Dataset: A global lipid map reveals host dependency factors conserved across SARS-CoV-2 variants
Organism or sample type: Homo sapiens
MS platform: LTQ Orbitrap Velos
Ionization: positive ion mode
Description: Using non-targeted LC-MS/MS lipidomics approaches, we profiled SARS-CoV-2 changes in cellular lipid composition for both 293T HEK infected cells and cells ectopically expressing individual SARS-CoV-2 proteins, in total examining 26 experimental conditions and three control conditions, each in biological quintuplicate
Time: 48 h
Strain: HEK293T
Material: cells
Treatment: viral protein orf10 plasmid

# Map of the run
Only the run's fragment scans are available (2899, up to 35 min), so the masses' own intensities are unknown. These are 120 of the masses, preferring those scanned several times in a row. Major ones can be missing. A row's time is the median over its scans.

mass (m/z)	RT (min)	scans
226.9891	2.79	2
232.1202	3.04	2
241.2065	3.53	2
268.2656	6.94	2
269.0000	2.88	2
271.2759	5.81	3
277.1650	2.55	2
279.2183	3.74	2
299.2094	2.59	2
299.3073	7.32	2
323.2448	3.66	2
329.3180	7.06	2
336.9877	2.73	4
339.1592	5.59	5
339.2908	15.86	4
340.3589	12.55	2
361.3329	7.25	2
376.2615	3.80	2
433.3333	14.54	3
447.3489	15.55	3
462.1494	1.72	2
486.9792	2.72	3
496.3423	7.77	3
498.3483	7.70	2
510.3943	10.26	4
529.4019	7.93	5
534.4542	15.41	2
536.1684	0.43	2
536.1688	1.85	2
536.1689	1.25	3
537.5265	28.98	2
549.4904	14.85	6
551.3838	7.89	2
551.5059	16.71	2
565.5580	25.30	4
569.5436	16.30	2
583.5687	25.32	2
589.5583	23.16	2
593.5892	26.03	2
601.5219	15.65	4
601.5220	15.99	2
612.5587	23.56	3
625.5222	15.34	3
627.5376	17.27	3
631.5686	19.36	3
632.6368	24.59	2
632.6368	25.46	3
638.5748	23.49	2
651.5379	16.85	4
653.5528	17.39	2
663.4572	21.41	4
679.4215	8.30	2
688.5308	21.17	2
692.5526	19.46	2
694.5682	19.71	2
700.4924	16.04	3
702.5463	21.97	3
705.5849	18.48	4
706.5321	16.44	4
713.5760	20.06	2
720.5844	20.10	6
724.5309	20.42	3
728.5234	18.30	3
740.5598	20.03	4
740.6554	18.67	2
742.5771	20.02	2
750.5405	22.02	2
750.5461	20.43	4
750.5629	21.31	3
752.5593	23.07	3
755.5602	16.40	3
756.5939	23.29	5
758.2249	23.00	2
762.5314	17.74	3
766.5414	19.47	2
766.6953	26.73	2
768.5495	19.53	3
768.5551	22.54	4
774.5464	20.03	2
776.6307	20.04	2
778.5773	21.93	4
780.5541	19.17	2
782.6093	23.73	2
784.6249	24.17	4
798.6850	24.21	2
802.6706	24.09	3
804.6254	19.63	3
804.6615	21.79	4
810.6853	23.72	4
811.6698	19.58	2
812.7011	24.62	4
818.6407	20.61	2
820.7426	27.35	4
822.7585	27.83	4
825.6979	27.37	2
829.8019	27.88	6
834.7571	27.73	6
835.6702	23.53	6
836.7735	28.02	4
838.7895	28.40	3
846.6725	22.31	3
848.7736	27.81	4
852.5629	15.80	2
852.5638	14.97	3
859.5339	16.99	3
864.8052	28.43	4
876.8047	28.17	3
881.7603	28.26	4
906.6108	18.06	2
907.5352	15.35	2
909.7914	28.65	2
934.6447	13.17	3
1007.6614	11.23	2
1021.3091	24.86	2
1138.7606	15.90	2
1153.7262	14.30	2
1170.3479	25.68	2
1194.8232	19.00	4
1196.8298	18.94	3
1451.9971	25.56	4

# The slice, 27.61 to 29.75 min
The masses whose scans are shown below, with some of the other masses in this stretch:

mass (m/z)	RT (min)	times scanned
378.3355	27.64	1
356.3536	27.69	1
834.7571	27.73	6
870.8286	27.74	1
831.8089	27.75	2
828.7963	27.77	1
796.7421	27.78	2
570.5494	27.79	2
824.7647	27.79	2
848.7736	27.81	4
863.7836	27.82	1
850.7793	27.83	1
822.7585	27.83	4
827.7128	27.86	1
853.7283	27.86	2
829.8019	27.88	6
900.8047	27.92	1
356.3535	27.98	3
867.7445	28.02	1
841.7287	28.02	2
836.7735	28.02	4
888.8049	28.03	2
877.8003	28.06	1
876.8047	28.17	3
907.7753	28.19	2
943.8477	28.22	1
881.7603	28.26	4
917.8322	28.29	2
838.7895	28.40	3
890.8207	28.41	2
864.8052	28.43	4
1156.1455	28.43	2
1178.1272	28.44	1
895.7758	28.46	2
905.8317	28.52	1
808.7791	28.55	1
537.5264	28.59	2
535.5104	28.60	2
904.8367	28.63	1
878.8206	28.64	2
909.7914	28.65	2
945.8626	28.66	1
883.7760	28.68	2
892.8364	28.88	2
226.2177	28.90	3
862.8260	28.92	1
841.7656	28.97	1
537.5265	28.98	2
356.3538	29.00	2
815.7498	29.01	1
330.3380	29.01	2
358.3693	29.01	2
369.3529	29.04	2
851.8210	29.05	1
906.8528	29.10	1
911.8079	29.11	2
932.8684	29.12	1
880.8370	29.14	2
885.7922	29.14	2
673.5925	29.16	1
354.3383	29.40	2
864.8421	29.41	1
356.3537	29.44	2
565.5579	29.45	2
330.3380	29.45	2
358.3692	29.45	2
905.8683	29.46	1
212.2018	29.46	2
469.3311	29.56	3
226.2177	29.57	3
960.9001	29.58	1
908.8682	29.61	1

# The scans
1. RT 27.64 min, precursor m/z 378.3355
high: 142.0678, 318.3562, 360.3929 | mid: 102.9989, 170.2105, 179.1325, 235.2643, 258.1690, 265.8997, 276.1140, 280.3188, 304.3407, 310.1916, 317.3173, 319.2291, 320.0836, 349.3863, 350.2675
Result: Ion formula C22H45NNaO2+; adduct and structure open. This ion alone may not settle the call. Much of the strong signal is not assigned to this ion.

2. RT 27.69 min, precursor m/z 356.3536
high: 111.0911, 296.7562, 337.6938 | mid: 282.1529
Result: Tentative composition C22H46NO2+.

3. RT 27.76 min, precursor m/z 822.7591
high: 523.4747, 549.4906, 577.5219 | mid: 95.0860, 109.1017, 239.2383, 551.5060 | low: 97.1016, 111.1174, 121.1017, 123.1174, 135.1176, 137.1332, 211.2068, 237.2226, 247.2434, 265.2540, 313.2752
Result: Lipid: TG 48:1 (C51H96O6, [M+NH4]+).

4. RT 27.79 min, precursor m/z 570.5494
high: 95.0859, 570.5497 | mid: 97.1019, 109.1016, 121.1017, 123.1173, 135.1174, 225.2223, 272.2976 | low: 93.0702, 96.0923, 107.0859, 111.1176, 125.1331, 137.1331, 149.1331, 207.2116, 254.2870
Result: Fragments with one fitting formula: 135.1174 C10H15+, 123.1173 C9H15+, 121.1017 C9H13+, 109.1016 C8H13+, 95.0859 C7H11+. Candidate ion formulas, none certain: C35H72NO4+ 0.34.

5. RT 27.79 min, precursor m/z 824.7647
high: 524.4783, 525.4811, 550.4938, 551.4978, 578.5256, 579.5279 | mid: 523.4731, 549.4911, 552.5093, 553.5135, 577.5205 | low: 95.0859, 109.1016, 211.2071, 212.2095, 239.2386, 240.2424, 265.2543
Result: Tentative composition C51H100NO6+. The selected precursor is its M+2 isotope peak.

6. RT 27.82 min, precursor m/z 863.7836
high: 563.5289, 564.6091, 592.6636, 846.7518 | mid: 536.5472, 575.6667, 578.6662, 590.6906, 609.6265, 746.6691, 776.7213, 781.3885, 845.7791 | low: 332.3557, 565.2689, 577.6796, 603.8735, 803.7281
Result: Tentative composition C53H103N2O6+. This ion alone may not settle the call.

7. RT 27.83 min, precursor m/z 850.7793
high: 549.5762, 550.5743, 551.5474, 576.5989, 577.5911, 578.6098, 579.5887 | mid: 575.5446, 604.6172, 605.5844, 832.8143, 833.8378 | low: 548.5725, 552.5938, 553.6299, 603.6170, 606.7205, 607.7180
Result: Tentative composition C53H102NO6+. The selected precursor is its M+2 isotope peak.

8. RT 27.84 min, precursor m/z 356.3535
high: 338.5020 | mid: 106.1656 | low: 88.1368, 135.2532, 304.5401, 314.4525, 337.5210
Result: Tentative composition C22H46NO2+. This scan alone may not settle the call. Much of the strong signal is not assigned to this ion.

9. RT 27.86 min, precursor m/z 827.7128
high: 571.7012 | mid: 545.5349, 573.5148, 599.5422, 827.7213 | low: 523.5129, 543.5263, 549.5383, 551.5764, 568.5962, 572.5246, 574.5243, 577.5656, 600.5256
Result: Comes out with scan 3, and the two masses fit one molecule, C51H96O6, as [M+NH4]+ there and [M+Na]+ here. The ion is then C51H96NaO6+.

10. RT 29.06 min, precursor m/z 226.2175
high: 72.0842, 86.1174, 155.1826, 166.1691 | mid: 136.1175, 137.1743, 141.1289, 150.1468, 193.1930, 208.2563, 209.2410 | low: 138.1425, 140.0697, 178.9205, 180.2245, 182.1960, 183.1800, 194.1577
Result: Tentative composition C14H28NO+. This scan alone may not settle the call. Much of the strong signal is not assigned to this ion.

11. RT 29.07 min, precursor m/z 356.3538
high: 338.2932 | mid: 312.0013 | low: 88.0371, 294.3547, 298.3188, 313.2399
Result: Tentative composition C22H46NO2+. Much of the strong signal is not assigned to this ion.

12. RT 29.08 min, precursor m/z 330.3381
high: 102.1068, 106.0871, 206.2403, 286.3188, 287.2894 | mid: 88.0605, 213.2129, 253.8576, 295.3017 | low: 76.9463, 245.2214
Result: Losses from the precursor: H2O + NH3 to 295.3017. Ion formula C20H44NO2+; adduct and structure open. Much of the strong signal is not assigned to this ion.

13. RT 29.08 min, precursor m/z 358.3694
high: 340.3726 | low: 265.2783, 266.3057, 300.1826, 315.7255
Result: Tentative composition C22H48NO2+.

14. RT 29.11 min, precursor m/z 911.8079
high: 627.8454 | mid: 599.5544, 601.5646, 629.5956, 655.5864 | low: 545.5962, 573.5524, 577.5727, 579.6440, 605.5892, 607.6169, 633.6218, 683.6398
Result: Tentative composition C57H108NaO6+. This scan alone may not settle the call. Much of the strong signal is not assigned to this ion.

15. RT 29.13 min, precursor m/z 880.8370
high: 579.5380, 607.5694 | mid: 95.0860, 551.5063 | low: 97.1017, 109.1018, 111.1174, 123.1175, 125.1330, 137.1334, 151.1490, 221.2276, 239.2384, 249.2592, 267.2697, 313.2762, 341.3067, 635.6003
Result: [M+NH4]+ of TG 52:0, C55H106O6 (rule-based lipid annotation).

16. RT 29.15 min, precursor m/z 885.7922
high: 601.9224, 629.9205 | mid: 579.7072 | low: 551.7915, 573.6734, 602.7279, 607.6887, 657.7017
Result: Appears at about the same time as scan 15, and together they fit one molecule, C55H106O6, as [M+NH4]+ there and [M+Na]+ here. That would make the ion C55H106NaO6+.

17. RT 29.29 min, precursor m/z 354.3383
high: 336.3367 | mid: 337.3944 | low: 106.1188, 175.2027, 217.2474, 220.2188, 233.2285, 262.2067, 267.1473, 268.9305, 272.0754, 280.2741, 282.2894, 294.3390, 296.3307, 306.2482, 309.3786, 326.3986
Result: Tentative composition C22H44NO2+. This scan alone may not settle the call. Much of the strong signal is not assigned to this ion.

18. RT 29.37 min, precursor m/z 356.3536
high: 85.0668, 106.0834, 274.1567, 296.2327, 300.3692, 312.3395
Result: Tentative composition C22H46NO2+.

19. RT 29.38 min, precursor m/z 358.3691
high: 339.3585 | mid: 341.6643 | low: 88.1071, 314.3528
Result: Tentative composition C22H48NO2+. Much of the strong signal is not assigned to this ion.

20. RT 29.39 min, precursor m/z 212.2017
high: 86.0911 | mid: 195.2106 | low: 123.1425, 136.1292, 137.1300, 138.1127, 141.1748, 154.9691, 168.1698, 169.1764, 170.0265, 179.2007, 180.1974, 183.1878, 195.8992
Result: Ion formula C13H26NO+; adduct and structure open. This scan alone may not settle the call. Much of the strong signal is not assigned to this ion.

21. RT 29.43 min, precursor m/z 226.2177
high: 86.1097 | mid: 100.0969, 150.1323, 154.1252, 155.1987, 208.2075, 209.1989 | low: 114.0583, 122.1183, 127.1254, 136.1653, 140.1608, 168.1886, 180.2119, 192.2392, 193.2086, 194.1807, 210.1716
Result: Losses from the precursor: H2O to 208.2075. Tentative composition C14H28NO+. Confidence 0.70.
Possible structures for C14H28NO [M]+ (probability): CC1CCC(C)(C(=O)C[N+](C)(C)C)C1(C)C (0.13) | other (0.87)

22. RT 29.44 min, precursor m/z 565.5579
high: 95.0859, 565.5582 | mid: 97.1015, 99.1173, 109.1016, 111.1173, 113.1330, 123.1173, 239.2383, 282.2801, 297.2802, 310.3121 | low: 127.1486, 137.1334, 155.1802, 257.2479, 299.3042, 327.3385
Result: Fragments with one fitting formula: 113.1330 C8H17+, 109.1016 C8H13+, 99.1173 C7H15+, 97.1015 C7H13+, 95.0859 C7H11+. Candidate ion formulas, none certain: C37H73O3+ 0.68. The first would be C37H72O3 as [M+H]+.

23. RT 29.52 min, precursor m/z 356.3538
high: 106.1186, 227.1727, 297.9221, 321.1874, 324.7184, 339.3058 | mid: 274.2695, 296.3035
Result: Tentative composition C22H46NO2+.

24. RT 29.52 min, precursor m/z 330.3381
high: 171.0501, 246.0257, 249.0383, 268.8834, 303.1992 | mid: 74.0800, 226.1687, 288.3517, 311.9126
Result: Tentative composition C20H44NO2+. Much of the strong signal is not assigned to this ion.

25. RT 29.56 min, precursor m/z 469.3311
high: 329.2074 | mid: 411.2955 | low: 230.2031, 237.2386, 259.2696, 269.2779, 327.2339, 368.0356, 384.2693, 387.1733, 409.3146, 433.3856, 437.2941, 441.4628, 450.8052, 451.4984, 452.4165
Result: Tentative composition C28H46NaO4+. This scan alone may not settle the call.

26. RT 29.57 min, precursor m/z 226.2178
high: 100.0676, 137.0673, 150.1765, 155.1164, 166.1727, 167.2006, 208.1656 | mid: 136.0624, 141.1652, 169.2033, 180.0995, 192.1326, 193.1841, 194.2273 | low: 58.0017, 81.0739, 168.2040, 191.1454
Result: Tentative composition C14H28NO+. This scan alone may not settle the call. Much of the strong signal is not assigned to this ion.

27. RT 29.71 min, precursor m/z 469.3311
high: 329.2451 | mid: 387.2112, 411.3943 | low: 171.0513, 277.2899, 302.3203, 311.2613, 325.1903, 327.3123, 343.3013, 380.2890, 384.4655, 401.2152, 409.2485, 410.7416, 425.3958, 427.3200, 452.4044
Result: Tentative composition C28H46NaO4+. This scan alone may not settle the call.

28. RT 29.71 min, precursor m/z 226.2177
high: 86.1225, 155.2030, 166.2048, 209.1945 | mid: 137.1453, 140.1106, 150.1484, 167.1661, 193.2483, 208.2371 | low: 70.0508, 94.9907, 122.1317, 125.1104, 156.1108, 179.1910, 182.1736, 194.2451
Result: Tentative composition C14H28NO+. This scan alone may not settle the call. Much of the strong signal is not assigned to this ion.

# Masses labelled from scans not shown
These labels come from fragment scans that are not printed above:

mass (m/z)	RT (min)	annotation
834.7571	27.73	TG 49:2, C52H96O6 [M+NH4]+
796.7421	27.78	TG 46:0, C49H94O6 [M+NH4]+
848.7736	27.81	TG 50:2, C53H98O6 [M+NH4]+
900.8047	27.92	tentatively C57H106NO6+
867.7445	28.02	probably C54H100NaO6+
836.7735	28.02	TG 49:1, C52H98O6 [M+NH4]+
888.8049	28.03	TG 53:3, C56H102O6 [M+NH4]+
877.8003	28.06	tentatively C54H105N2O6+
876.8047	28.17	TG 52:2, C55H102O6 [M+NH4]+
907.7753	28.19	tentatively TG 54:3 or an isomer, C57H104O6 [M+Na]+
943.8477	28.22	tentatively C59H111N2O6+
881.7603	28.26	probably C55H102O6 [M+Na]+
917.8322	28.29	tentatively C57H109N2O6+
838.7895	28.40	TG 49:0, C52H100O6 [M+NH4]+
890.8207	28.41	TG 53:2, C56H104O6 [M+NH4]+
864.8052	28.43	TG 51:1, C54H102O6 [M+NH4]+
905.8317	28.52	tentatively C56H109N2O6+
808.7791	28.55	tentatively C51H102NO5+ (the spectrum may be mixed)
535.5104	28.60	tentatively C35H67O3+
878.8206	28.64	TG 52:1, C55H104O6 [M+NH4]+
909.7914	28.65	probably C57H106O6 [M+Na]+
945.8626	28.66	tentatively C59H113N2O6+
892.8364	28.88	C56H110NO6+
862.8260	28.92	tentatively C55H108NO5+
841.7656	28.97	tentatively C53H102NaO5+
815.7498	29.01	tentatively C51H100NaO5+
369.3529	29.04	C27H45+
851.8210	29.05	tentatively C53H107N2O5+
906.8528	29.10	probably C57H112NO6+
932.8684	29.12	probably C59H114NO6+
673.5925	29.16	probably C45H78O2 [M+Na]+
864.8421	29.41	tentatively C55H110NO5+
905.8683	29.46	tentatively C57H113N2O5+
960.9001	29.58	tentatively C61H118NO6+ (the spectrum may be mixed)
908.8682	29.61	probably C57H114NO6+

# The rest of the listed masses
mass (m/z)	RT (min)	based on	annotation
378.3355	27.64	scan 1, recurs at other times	probably C22H45NNaO2+ (the spectrum may be mixed) (perhaps background, or a peak's tail)
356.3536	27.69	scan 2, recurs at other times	tentatively C22H46NO2+ (perhaps background, or a peak's tail)
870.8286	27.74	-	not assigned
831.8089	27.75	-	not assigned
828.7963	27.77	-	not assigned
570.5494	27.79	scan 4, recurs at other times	not assigned (perhaps background, or a peak's tail)
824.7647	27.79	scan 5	perhaps an isotope peak of C51H100NO6+
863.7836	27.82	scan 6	tentatively C53H103N2O6+
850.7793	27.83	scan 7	perhaps an isotope peak of C53H102NO6+
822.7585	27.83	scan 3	TG 48:1, C51H96O6 [M+NH4]+
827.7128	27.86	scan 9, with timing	probably [M+Na]+ of the molecule that gives 822.7585 (TG 48:1)
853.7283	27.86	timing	probably [M+Na]+ of the molecule that gives 848.7736 (TG 50:2)
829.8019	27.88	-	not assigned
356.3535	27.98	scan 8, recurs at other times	tentatively C22H46NO2+ (the spectrum may be mixed) (perhaps background, or a peak's tail)
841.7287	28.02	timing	probably [M+Na]+ of the molecule that gives 836.7735 (TG 49:1)
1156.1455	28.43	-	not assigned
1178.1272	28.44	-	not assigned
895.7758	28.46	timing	probably [M+Na]+ of the molecule that gives 890.8207 (TG 53:2)
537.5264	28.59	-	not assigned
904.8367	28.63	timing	probably [M+NH4]+ of the molecule that gives 909.7914 (C57H106O6)
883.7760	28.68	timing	probably [M+Na]+ of the molecule that gives 878.8206 (TG 52:1)
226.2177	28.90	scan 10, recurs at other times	tentatively C14H28NO+ (the spectrum may be mixed) (perhaps background, or a peak's tail)
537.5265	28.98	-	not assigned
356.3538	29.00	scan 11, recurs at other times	tentatively C22H46NO2+ (the spectrum may be mixed) (perhaps background, or a peak's tail)
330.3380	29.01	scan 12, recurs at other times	probably C20H44NO2+ (the spectrum may be mixed) (perhaps background, or a peak's tail)
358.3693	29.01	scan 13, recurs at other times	tentatively C22H48NO2+ (perhaps background, or a peak's tail)
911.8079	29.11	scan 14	tentatively C57H108NaO6+ (the spectrum may be mixed)
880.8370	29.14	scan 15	TG 52:0, C55H106O6 [M+NH4]+
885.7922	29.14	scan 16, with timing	probably [M+Na]+ of the molecule that gives 880.8370 (TG 52:0)
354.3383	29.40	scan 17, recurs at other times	tentatively C22H44NO2+ (the spectrum may be mixed) (perhaps background, or a peak's tail)
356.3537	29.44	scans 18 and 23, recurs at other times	tentatively C22H46NO2+ (perhaps background, or a peak's tail)
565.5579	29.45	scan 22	not assigned
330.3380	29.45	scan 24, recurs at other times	tentatively C20H44NO2+ (the spectrum may be mixed) (perhaps background, or a peak's tail)
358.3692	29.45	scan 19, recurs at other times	tentatively C22H48NO2+ (the spectrum may be mixed) (perhaps background, or a peak's tail)
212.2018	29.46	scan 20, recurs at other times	probably C13H26NO+ (the spectrum may be mixed) (perhaps background, or a peak's tail)
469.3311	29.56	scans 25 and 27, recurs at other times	tentatively C28H46NaO4+ (perhaps background, or a peak's tail)
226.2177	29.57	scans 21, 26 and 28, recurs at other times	tentatively C14H28NO+ (perhaps background, or a peak's tail)

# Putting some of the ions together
- At 27.81 min, 2 masses probably come from one molecule, TG 50:2 (C53H98O6): 848.7736 [M+NH4]+ and 853.7283 [M+Na]+.
- At 27.83 min, 2 masses probably come from one molecule, TG 48:1 (C51H96O6): 822.7585 [M+NH4]+ and 827.7128 [M+Na]+.
- At 28.02 min, 2 masses probably come from one molecule, TG 49:1 (C52H98O6): 836.7735 [M+NH4]+ and 841.7287 [M+Na]+.
- At 28.41 min, 2 masses probably come from one molecule, TG 53:2 (C56H104O6): 890.8207 [M+NH4]+ and 895.7758 [M+Na]+.
- At 28.64 min, 2 masses probably come from one molecule, TG 52:1 (C55H104O6): 878.8206 [M+NH4]+ and 883.7760 [M+Na]+.
- At 28.65 min, 2 masses probably come from one molecule, C57H106O6: 909.7914 [M+Na]+ and 904.8367 [M+NH4]+.
- At 29.14 min, 2 masses probably come from one molecule, TG 52:0 (C55H106O6): 880.8370 [M+NH4]+ and 885.7922 [M+Na]+.